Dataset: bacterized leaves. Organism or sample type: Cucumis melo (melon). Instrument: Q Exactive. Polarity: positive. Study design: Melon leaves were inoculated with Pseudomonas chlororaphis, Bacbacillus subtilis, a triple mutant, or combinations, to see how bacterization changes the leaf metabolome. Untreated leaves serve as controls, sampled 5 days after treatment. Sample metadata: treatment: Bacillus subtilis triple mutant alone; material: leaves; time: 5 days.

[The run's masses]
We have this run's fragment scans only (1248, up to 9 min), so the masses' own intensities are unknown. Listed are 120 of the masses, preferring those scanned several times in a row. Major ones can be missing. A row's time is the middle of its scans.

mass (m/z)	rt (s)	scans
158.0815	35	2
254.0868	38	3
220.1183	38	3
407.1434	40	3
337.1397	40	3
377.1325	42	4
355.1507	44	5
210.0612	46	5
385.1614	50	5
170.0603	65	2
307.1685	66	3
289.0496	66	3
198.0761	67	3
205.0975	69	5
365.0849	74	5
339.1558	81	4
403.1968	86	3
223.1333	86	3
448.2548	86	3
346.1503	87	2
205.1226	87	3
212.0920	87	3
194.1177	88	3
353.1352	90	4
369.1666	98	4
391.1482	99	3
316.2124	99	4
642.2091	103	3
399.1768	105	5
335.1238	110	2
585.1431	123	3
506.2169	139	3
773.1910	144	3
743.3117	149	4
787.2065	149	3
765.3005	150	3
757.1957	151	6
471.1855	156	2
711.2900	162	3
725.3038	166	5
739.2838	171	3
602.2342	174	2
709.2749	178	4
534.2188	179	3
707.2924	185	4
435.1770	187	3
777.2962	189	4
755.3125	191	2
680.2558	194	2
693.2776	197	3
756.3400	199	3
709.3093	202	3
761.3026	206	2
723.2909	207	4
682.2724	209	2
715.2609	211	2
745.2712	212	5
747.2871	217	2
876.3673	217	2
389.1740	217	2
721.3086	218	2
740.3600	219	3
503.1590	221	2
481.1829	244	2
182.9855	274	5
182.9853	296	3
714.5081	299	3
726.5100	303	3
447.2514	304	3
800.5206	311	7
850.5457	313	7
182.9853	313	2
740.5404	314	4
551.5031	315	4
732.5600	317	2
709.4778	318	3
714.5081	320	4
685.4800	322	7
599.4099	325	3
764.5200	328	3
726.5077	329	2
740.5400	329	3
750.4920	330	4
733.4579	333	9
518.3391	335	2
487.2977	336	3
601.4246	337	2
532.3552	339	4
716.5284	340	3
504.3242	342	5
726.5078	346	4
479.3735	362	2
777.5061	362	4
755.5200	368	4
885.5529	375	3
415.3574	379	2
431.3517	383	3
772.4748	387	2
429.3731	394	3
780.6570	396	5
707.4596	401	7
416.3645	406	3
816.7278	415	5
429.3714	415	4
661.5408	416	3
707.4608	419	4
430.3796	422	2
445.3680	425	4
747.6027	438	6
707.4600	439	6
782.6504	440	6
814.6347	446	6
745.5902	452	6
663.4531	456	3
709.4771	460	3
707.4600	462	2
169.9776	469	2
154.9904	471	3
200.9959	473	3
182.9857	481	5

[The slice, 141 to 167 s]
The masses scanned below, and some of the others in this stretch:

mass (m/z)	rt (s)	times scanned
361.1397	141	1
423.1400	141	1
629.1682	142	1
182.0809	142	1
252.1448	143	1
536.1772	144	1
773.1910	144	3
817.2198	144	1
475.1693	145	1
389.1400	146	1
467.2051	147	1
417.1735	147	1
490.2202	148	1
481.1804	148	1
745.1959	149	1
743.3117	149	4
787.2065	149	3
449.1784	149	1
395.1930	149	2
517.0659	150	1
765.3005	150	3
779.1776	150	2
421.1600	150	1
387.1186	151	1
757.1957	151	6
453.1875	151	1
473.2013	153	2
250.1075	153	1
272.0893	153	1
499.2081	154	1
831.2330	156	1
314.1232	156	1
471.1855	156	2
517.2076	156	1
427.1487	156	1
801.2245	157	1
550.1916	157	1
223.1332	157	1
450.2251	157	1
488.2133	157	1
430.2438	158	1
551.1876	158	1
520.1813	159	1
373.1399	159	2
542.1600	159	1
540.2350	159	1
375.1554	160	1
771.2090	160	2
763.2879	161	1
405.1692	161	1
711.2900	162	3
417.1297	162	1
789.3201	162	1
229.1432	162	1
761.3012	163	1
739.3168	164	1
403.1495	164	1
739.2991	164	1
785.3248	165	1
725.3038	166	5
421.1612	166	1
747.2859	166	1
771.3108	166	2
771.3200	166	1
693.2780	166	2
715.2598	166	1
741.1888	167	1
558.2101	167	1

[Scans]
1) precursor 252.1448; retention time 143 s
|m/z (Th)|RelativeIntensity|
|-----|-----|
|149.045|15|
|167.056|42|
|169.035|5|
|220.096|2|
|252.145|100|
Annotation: Reads as siloxane background ion. (p = 0.95)

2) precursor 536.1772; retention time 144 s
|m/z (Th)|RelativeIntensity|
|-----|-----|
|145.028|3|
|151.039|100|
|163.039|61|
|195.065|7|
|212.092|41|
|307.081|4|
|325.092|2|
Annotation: Ion formula C25H30NO12+; adduct and structure open. (p = 1.00).
Assigned peaks: 151.039 C8H7O3+ | 163.039 C9H7O3+ | 195.065 C10H11O4+ | 212.092 C10H14NO4+ | 307.081 C15H15O7+

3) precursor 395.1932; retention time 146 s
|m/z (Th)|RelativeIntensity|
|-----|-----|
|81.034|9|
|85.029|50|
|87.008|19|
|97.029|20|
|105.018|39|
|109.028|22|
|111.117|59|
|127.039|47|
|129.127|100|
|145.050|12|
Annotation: Ion C17H31O10+, likely [M+H]+ of C17H30O10; structure open. (p = 0.97).
Assigned peaks: 81.034 C5H5O+ | 85.029 C4H5O2+ | 87.008 C3H3O3+ | 97.029 C5H5O2+ | 105.018 C3H5O4+ | 109.028 C6H5O2+ | 111.117 C8H15+ | 127.039 C6H7O3+ | 129.127 C8H17O+ | 145.050 C6H9O4+

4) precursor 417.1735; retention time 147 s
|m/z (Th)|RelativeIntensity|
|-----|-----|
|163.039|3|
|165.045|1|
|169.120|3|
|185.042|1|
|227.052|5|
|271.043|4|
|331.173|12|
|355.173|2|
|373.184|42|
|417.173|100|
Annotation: Appears at about the same time as scan 3, and together they fit one molecule, C17H30O10, as [M+H]+ there and [M+Na]+ here. That would make the ion C17H30NaO10+.
Assigned peaks: 163.039 C9H7O3+ | 169.120 C8H18NaO2+ | 227.052 C8H12NaO6+ | 271.043 C9H12NaO8+ | 331.173 C14H28NaO7+ (C3H2O3 lost) | 355.173 C16H28NaO7+ (CH2O3 lost) | 373.184 C16H30NaO8+ (CO2 lost) | 417.173 C17H30NaO10+ precursor

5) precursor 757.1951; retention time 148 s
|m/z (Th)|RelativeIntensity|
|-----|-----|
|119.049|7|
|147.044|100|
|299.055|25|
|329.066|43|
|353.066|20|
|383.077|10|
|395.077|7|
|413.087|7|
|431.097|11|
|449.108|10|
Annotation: Isoorientin 2''-[p-coumaroyl-(->6)-glucoside], O=C(C=Cc1ccc(O)cc1)OCC1OC(OC2C(c3c(O)cc4oc(-c5ccc(O)c(O)c5)cc(=O)c4c3O)OC(CO)C(O)C2O)C(O)C(O)C1O or a close isomer (C36H36O18, [M+H]+). (p = 0.99).
Ranked candidates for C36H36O18 [M+H]+: Isoorientin 2''-[p-coumaroyl-(->6)-glucoside], O=C(C=Cc1ccc(O)cc1)OCC1OC(OC2C(c3c(O)cc4oc(-c5ccc(O)c(O)c5)cc(=O)c4c3O)OC(CO)C(O)C2O)C(O)C(O)C1O 0.10 | O=C(C=Cc1ccc(O)cc1)OCC1OC(Oc2cc3oc(-c4ccc(O)c(O)c4)cc(=O)c3c(O)c2C2OC(CO)C(O)C(O)C2O)C(O)C(O)C1O (in silico) 0.07 | none of these 0.83
Assigned peaks: 119.049 C8H7O+ | 147.044 C9H7O2+ | 299.055 C16H11O6+ | 329.066 C17H13O7+ | 353.066 C19H13O7+ | 383.077 C20H15O8+ | 395.077 C21H15O8+ | 413.087 C21H17O9+ | 431.097 C21H19O10+ | 449.108 C21H21O11+

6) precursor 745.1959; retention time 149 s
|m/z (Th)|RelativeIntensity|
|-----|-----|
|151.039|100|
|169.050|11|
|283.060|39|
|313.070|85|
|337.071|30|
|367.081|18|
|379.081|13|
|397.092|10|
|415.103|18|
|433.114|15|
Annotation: Ion C35H37O18+, likely [M+H]+ of C35H36O18; structure open. (p = 0.99).
Ranked candidates for C35H36O18 [M+H]+: COc1cc(C(=O)OCC2OC(OC3C(c4c(O)cc5oc(-c6ccc(O)cc6)cc(=O)c5c4O)OC(CO)C(O)C3O)C(O)C(O)C2O)ccc1O (in silico) 0.10 | none of these 0.90
Assigned peaks: 151.039 C8H7O3+ | 169.050 C8H9O4+ | 283.060 C16H11O5+ | 313.070 C17H13O6+ | 337.071 C19H13O6+ | 367.081 C20H15O7+ | 379.081 C21H15O7+ | 397.092 C21H17O8+ | 415.103 C21H19O9+ | 433.114 C21H21O10+

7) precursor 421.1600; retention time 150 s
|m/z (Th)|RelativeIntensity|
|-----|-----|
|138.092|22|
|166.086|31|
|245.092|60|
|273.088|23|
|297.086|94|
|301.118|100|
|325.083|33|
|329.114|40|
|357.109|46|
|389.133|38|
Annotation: Reads as metal adduct ion. (p = 0.59)

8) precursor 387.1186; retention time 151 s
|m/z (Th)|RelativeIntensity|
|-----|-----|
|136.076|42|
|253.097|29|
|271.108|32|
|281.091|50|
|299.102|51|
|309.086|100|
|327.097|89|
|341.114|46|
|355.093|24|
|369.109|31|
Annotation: C19H19N2O7+ fits the precursor's mass; [M+H]+ of C19H18N2O7. Structure not assigned.
Assigned peaks: 136.076 C8H10NO+ | 253.097 C15H13N2O2+ | 271.108 C15H15N2O3+ | 281.091 C16H13N2O3+ | 299.102 C16H15N2O4+ (C3H4O3 lost) | 309.086 C17H13N2O4+ (C2H6O3 lost) | 327.097 C17H15N2O5+ (C2H4O2 lost) | 341.114 C18H17N2O5+ (CH2O2 lost) | 355.093 C18H15N2O6+ (CH4O lost) | 369.109 C19H17N2O6+ (H2O lost)

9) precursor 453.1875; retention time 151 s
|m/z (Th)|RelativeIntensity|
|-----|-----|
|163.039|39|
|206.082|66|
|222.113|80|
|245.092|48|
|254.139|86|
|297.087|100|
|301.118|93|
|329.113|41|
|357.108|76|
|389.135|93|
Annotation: Tentative composition C21H29N2O9+. (p = 0.59).
Assigned peaks: 163.039 C9H7O3+ | 206.082 C11H12NO3+ | 222.113 C12H16NO3+ | 245.092 C13H13N2O3+ | 254.139 C13H20NO4+ | 301.118 C16H17N2O4+ | 357.108 C18H17N2O6+ | 389.135 C19H21N2O7+

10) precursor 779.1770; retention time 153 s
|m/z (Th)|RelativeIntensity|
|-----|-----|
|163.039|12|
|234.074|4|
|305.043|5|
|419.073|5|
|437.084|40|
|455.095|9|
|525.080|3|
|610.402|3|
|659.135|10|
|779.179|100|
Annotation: Comes out with scan 5, and the two masses fit one molecule, C36H36O18, as [M+H]+ there and [M+Na]+ here. From this scan alone: [M+Na]+ of C36H36O18; a weak lead is Isovitexin 7-O-(6'''-caffeoyl)-glucopyranoside, O=C(C=Cc1ccc(O)c(O)c1)OCC1OC(Oc2cc3oc(-c4ccc(O)cc4)cc(=O)c3c(O)c2C2OC(CO)C(O)C(O)C2O)C(O)C(O)C1O or something close to it. (p = 0.52).
Ranked candidates for C36H36O18 [M+Na]+: Isovitexin 7-O-(6'''-caffeoyl)-glucopyranoside, O=C(C=Cc1ccc(O)c(O)c1)OCC1OC(Oc2cc3oc(-c4ccc(O)cc4)cc(=O)c3c(O)c2C2OC(CO)C(O)C(O)C2O)C(O)C(O)C1O 0.13 | O=C(C=Cc1ccc(O)c(O)c1)OCC1OC(OC2C(c3c(O)cc4oc(-c5ccc(O)cc5)cc(=O)c4c3O)OC(CO)C(O)C2O)C(O)C(O)C1O 0.06 | none of these 0.81
Assigned peaks: 163.039 C9H7O3+ | 305.043 C16H10NaO5+ | 419.073 C21H16NaO8+ | 437.084 C21H18NaO9+ | 455.095 C21H20NaO10+ | 525.080 C27H18NaO10+ | 659.135 C32H28NaO14+ | 779.179 C36H36NaO18+ precursor

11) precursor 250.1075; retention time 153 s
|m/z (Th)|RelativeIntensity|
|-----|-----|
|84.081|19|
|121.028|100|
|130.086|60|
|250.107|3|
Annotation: Ion C13H16NO4+, likely [M+H]+ of C13H15NO4; structure open. (p = 0.98).
Ranked candidates for C13H15NO4 [M+H]+: 1-(4-hydroxybenzoyl)piperidine-2-carboxylic acid, O=C(O)C1CCCCN1C(=O)c1ccc(O)cc1 0.12 | 1-(4-hydroxybenzoyl)-2-methylpyrrolidine-2-carboxylic acid, CC1(C(=O)O)CCCN1C(=O)c1ccc(O)cc1 0.05 | none of these 0.83
Assigned peaks: 84.081 C5H10N+ | 121.028 C7H5O2+ | 130.086 C6H12NO2+ | 250.107 C13H16NO4+ precursor

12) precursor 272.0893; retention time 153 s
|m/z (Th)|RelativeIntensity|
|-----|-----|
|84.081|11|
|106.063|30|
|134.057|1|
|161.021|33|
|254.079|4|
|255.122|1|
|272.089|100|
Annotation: Appears at about the same time as scan 11, and together they fit one molecule, C13H15NO4, as [M+H]+ there and [M+Na]+ here. That would make the ion C13H15NNaO4+.
Ranked candidates for C13H15NO4 [M+Na]+: 1-(3-hydroxybenzoyl)piperidine-2-carboxylic acid, O=C(O)C1CCCCN1C(=O)c1cccc(O)c1 0.17 | none of these 0.83
Assigned peaks: 84.081 C5H10N+ | 106.063 C5H9NNa+ | 161.021 C7H6NaO3+ | 254.079 C13H13NNaO3+ (H2O lost) | 272.089 C13H15NNaO4+ precursor

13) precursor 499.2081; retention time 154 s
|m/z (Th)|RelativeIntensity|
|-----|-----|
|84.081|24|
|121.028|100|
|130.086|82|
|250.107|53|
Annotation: Comes out with scan 11, and together they fit one molecule, C13H15NO4, as [M+H]+ there and [2M+H]+ here. That would make the ion C26H31N2O8+.
Assigned peaks: 84.081 C5H10N+ | 121.028 C7H5O2+ | 130.086 C6H12NO2+ | 250.107 C13H16NO4+

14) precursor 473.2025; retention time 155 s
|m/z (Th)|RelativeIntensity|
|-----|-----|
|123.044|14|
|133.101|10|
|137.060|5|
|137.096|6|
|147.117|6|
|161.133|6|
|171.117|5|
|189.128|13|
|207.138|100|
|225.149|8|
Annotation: Ion formula C22H33O11+; adduct and structure open. (p = 0.99).
Assigned peaks: 123.044 C7H7O2+ | 133.101 C10H13+ | 137.060 C8H9O2+ | 137.096 C9H13O+ | 147.117 C11H15+ | 161.133 C12H17+ | 171.117 C13H15+ | 189.128 C13H17O+ | 207.138 C13H19O2+ | 225.149 C13H21O3+

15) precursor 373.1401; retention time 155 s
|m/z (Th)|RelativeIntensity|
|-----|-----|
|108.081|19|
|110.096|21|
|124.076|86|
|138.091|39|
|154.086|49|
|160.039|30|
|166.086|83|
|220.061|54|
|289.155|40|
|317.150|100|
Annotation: Reads as metal adduct ion. (p = 0.62)

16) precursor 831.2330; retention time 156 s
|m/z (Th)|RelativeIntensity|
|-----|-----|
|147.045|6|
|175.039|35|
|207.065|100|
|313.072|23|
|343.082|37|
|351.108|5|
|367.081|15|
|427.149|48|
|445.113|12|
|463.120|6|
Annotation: Ion C39H43O20+, likely [M+H]+ of C39H42O20; structure open. (p = 0.98).
Ranked candidates for C39H42O20 [M+H]+: 7-O-(6-sinapoylglucosyl)isoscoparin, COc1cc(-c2cc(=O)c3c(O)c(C4OC(CO)C(O)C(O)C4O)c(OC4OC(COC(=O)C=Cc5cc(OC)c(O)c(OC)c5)C(O)C(O)C4O)cc3o2)ccc1O 0.22 | COc1cc(-c2cc(=O)c3c(O)c(C4OC(CO)C(O)C(O)C4OC4OC(COC(=O)C=Cc5cc(OC)c(O)c(OC)c5)C(O)C(O)C4O)c(O)cc3o2)ccc1O (in silico) 0.12 | none of these 0.66
Assigned peaks: 147.045 C9H7O2+ | 175.039 C10H7O3+ | 207.065 C11H11O4+ | 313.072 C17H13O6+ | 343.082 C18H15O7+ | 351.108 C17H19O8+ | 367.081 C20H15O7+ | 427.149 C34H19+ | 445.113 C22H21O10+

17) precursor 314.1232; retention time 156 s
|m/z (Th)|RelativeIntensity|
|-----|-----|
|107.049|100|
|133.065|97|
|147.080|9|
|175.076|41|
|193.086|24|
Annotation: Ion formula C14H20NO7+; adduct and structure open. (p = 0.94).
Assigned peaks: 107.049 C7H7O+ | 133.065 C9H9O+ | 147.080 C10H11O+ | 175.076 C11H11O2+ | 193.086 C11H13O3+

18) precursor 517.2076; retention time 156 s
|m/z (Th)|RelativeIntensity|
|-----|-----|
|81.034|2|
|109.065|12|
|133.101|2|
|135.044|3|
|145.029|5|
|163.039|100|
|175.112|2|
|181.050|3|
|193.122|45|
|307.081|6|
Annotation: Ion formula C27H33O10+; adduct and structure open. (p = 0.99).
Assigned peaks: 109.065 C7H9O+ | 145.029 C9H5O2+ | 163.039 C9H7O3+ | 193.122 C12H17O2+ | 307.081 C15H15O7+

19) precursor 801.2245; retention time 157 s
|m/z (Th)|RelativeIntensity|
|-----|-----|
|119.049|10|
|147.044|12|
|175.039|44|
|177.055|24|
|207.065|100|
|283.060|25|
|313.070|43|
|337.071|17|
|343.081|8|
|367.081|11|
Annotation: [M+H]+ of C38H40O19; a weak lead is 6'''-O-Sinapoylsaponarin, COc1cc(C=CC(=O)OCC2OC(Oc3cc4oc(-c5ccc(O)cc5)cc(=O)c4c(O)c3C3OC(CO)C(O)C(O)C3O)C(O)C(O)C2O)cc(OC)c1O or something close to it. (p = 0.52).
Ranked candidates for C38H40O19 [M+H]+: 6'''-O-Sinapoylsaponarin, COc1cc(C=CC(=O)OCC2OC(Oc3cc4oc(-c5ccc(O)cc5)cc(=O)c4c(O)c3C3OC(CO)C(O)C(O)C3O)C(O)C(O)C2O)cc(OC)c1O 0.15 | 2''-O-(6-sinapoylglucosyl)isovitexin, COc1cc(C=CC(=O)OCC2OC(OC3C(c4c(O)cc5oc(-c6ccc(O)cc6)cc(=O)c5c4O)OC(CO)C(O)C3O)C(O)C(O)C2O)cc(OC)c1O 0.09 | none of these 0.76
Assigned peaks: 119.049 C8H7O+ | 147.044 C9H7O2+ | 175.039 C10H7O3+ | 177.055 C10H9O3+ | 207.065 C11H11O4+ | 283.060 C16H11O5+ | 313.070 C17H13O6+ | 337.071 C19H13O6+ | 343.081 C18H15O7+ | 367.081 C20H15O7+

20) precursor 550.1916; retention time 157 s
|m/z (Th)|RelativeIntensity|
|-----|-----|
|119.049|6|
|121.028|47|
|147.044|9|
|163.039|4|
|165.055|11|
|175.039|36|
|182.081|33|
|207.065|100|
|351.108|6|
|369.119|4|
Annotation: Ion C26H32NO12+, likely [M+H]+ of C26H31NO12; structure open. (p = 0.81).
Assigned peaks: 119.049 C8H7O+ | 121.028 C7H5O2+ | 147.044 C9H7O2+ | 163.039 C9H7O3+ | 165.055 C9H9O3+ | 175.039 C10H7O3+ | 182.081 C9H12NO3+ | 207.065 C11H11O4+ | 351.108 C17H19O8+ | 369.119 C17H21O9+

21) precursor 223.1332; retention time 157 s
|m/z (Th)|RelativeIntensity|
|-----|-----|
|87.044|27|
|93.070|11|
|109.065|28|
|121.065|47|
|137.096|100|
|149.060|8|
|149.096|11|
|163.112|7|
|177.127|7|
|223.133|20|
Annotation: Ion formula C13H19O3+; adduct and structure open. (p = 1.00).
Assigned peaks: 87.044 C4H7O2+ | 93.070 C7H9+ | 109.065 C7H9O+ | 121.065 C8H9O+ | 137.096 C9H13O+ (C4H6O2 lost) | 149.060 C9H9O2+ (C4H10O lost) | 149.096 C10H13O+ (C3H6O2 lost) | 163.112 C11H15O+ (C2H4O2 lost) | 177.127 C12H17O+ (CH2O2 lost) | 223.133 C13H19O3+ precursor

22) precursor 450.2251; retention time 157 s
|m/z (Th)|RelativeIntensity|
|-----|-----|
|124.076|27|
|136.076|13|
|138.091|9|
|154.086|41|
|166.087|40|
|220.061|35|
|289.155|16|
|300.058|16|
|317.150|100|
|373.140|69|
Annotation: Tentative composition C22H32N3O7+. (p = 0.68).
Assigned peaks: 124.076 C7H10NO+ | 136.076 C8H10NO+ | 138.091 C8H12NO+ | 154.086 C8H12NO2+ | 166.087 C9H12NO2+ | 220.061 C11H10NO4+ | 289.155 C16H21N2O3+ | 317.150 C17H21N2O4+ | 373.140 C19H21N2O6+

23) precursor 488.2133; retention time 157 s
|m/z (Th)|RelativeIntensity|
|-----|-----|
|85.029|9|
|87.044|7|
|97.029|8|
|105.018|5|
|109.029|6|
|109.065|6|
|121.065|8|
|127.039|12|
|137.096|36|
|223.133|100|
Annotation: Ion C22H34NO11+, likely [M+NH4]+ of C22H30O11; structure open. (p = 0.97).
Assigned peaks: 85.029 C4H5O2+ | 87.044 C4H7O2+ | 97.029 C5H5O2+ | 105.018 C3H5O4+ | 109.029 C6H5O2+ | 109.065 C7H9O+ | 121.065 C8H9O+ | 127.039 C6H7O3+ | 137.096 C9H13O+ | 223.133 C13H19O3+

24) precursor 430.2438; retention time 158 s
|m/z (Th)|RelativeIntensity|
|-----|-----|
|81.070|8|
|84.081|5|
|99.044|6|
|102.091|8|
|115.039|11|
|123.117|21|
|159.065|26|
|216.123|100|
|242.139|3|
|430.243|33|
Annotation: Ion formula C21H36NO8+; adduct and structure open. (p = 0.99).
Assigned peaks: 81.070 C6H9+ | 84.081 C5H10N+ | 99.044 C5H7O2+ | 102.091 C5H12NO+ | 115.039 C5H7O3+ | 123.117 C9H15+ | 159.065 C7H11O4+ | 216.123 C10H18NO4+ | 430.243 C21H36NO8+ precursor

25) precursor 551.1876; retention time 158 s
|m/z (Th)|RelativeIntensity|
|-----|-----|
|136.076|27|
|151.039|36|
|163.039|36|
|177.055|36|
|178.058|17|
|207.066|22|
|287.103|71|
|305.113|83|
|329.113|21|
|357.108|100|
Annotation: Ion C25H31N2O12+, likely [M+H]+ of C25H30N2O12; structure open. (p = 0.84).
Assigned peaks: 136.076 C8H10NO+ | 151.039 C8H7O3+ | 163.039 C9H7O3+ | 177.055 C10H9O3+ | 207.066 C11H11O4+ | 287.103 C15H15N2O4+ | 305.113 C15H17N2O5+ | 329.113 C17H17N2O5+ | 357.108 C18H17N2O6+

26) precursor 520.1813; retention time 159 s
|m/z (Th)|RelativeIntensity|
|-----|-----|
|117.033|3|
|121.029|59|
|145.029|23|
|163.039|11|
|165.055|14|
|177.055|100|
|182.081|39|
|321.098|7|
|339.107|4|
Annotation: Ion C25H30NO11+, likely [M+H]+ of C25H29NO11; structure open. (p = 0.98). Likely class: Cinnamic acids and derivatives.
Assigned peaks: 121.029 C7H5O2+ | 145.029 C9H5O2+ | 163.039 C9H7O3+ | 165.055 C9H9O3+ | 177.055 C10H9O3+ | 182.081 C9H12NO3+ | 321.098 C16H17O7+ | 339.107 C16H19O8+

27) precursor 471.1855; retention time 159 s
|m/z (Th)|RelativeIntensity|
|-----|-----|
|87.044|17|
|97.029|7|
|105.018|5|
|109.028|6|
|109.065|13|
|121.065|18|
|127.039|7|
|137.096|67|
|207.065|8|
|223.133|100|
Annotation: Elutes with scan 23, and together they fit one molecule, C22H30O11, as [M+NH4]+ there and [M+H]+ here. So this ion is probably C22H31O11+.
Assigned peaks: 87.044 C4H7O2+ | 97.029 C5H5O2+ | 105.018 C3H5O4+ | 109.028 C6H5O2+ | 109.065 C7H9O+ | 121.065 C8H9O+ | 127.039 C6H7O3+ | 137.096 C9H13O+ | 207.065 C11H11O4+ | 223.133 C13H19O3+

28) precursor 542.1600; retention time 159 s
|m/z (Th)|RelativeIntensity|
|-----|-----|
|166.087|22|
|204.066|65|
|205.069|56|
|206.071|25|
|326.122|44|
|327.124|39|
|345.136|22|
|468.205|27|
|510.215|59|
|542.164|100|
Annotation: Low-mass fragments fit 166.087 C9H12NO2+. Formula: undetermined. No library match.

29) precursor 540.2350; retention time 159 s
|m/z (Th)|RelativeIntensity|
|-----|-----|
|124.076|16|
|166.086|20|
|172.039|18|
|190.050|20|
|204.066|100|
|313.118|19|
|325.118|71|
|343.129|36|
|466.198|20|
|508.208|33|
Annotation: Tentative composition C28H34N3O8+. (p = 0.66).
Assigned peaks: 124.076 C7H10NO+ | 166.086 C9H12NO2+ | 172.039 C10H6NO2+ | 190.050 C10H8NO3+ | 204.066 C11H10NO3+ | 313.118 C17H17N2O4+ | 325.118 C18H17N2O4+ | 343.129 C18H19N2O5+ | 466.198 C25H28N3O6+ (C3H6O2 lost) | 508.208 C27H30N3O7+ (CH4O lost)

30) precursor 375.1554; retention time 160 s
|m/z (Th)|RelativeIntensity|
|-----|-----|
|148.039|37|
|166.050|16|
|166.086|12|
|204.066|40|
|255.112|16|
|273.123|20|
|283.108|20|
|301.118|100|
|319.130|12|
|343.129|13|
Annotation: Ion C19H23N2O6+, likely [M+H]+ of C19H22N2O6; structure open. (p = 0.86).
Assigned peaks: 148.039 C8H6NO2+ | 166.050 C8H8NO3+ | 166.086 C9H12NO2+ | 204.066 C11H10NO3+ | 255.112 C15H15N2O2+ | 273.123 C15H17N2O3+ | 283.108 C16H15N2O3+ (C3H8O3 lost) | 301.118 C16H17N2O4+ (C3H6O2 lost) | 319.130 C16H19N2O5+ (C3H4O lost) | 343.129 C18H19N2O5+ (CH4O lost)

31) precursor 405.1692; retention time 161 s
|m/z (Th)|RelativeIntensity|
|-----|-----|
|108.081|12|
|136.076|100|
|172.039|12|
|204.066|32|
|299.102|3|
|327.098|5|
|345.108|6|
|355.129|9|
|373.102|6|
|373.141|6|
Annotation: Low-mass fragments fit 136.076 C8H10NO+, 108.081 C7H10N+. Formula: undetermined. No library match.

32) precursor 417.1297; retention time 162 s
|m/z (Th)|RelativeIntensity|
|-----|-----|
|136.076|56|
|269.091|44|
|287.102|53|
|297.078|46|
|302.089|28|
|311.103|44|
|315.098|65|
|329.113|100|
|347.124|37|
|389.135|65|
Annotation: Tentative composition C20H21N2O8+. (p = 0.50).
Assigned peaks: 136.076 C8H10NO+ | 269.091 C12H15NO6+• | 287.102 C15H15N2O4+ | 302.089 C15H14N2O5+• | 311.103 C17H15N2O4+ | 315.098 C16H15N2O5+ | 329.113 C17H17N2O5+ (C3H4O3 lost) | 347.124 C17H19N2O6+ (C3H2O2 lost) | 389.135 C19H21N2O7+ (CO lost)

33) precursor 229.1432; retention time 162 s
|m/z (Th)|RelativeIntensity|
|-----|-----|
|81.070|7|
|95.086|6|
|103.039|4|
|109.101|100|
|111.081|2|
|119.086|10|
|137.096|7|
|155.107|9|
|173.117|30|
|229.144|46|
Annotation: Ion C12H21O4+, likely [M+H]+ of C12H20O4; structure open. (p = 0.92).
Assigned peaks: 81.070 C6H9+ | 95.086 C7H11+ | 109.101 C8H13+ | 119.086 C9H11+ | 137.096 C9H13O+ (C3H8O3 lost) | 155.107 C9H15O2+ (C3H6O2 lost) | 173.117 C9H17O3+ (C3H4O lost) | 229.144 C12H21O4+ precursor

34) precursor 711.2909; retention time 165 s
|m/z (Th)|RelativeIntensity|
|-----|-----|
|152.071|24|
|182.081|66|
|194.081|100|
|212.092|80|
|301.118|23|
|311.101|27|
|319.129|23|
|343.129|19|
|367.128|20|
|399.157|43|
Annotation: Low-mass fragments fit 152.071 C8H10NO2+. Formula: undetermined. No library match.

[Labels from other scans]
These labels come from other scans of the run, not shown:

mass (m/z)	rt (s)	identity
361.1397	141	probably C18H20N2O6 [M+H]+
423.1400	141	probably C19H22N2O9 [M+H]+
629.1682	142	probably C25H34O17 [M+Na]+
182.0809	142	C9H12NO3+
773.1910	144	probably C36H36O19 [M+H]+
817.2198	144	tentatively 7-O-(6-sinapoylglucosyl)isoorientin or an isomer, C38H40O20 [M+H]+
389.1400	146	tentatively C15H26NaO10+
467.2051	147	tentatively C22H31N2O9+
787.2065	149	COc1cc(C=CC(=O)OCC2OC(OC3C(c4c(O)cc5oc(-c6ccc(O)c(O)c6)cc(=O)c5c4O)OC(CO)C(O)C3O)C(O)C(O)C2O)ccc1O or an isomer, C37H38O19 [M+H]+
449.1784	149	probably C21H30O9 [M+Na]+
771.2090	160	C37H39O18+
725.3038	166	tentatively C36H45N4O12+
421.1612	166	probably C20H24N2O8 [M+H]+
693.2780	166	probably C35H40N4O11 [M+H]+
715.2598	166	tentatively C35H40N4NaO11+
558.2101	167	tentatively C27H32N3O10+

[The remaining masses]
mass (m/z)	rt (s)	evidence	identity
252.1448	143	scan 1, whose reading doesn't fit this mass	unassigned
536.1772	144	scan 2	C25H30NO12+
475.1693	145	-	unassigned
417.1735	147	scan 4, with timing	probably [M+Na]+ of the molecule that gives 395.1930 (C17H30O10)
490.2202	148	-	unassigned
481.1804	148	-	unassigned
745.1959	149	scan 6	probably C35H36O18 [M+H]+
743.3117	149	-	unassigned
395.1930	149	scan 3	probably C17H30O10 [M+H]+
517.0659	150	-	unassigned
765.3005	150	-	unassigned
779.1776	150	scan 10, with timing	tentatively Isovitexin 7-O-(6'''-caffeoyl)-glucopyranoside or an isomer, C36H36O18 [M+Na]+, though it may just be [M+Na]+ of the molecule that gives 757.1957 (C36H36O18)
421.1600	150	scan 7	probably a metal adduct ion
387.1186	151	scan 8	probably C19H18N2O7 [M+H]+
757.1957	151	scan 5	Isoorientin 2''-[p-coumaroyl-(->6)-glucoside] or an isomer, C36H36O18 [M+H]+
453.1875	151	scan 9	tentatively C21H29N2O9+
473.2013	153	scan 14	C22H33O11+
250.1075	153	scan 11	probably C13H15NO4 [M+H]+
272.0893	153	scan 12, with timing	probably [M+Na]+ of the molecule that gives 250.1075 (C13H15NO4)
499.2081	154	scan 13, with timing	probably [2M+H]+ of the molecule that gives 250.1075 (C13H15NO4)
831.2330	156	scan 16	probably C39H42O20 [M+H]+
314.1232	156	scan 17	C14H20NO7+
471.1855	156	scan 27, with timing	probably [M+H]+ of the molecule that gives 488.2133 (C22H30O11)
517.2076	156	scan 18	C27H33O10+
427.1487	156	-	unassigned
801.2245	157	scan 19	tentatively 6'''-O-Sinapoylsaponarin or an isomer, C38H40O19 [M+H]+
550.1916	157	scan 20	probably C26H31NO12 [M+H]+
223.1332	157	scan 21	C13H19O3+
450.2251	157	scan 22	tentatively C22H32N3O7+
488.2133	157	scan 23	probably C22H30O11 [M+NH4]+
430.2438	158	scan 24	C21H36NO8+
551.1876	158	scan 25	probably C25H30N2O12 [M+H]+
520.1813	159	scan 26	probably C25H29NO11 [M+H]+
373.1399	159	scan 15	probably a metal adduct ion
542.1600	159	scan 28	unassigned
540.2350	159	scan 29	tentatively C28H34N3O8+
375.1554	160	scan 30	probably C19H22N2O6 [M+H]+
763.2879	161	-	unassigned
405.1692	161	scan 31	unassigned
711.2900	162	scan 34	unassigned
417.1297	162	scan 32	tentatively C20H21N2O8+
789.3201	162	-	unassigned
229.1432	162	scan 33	probably C12H20O4 [M+H]+
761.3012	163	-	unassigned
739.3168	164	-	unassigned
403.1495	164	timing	probably [M+H-H2O]+ of the molecule that gives 421.1612 (C20H24N2O8)
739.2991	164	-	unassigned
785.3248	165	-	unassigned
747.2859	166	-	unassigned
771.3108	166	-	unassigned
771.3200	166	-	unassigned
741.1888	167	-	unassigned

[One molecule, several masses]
- At 149 s, 2 masses probably come from one molecule, C17H30O10: 395.1930 [M+H]+ and 417.1735 [M+Na]+.
- At 153 s, 3 masses probably come from one molecule, C13H15NO4: 250.1075 [M+H]+, 272.0893 [M+Na]+ and 499.2081 [2M+H]+.
- At 157 s, 2 masses probably come from one molecule, C22H30O11: 488.2133 [M+NH4]+ and 471.1855 [M+H]+.
- At 166 s, 2 masses probably come from one molecule, C20H24N2O8: 421.1612 [M+H]+ and 403.1495 [M+H-H2O]+.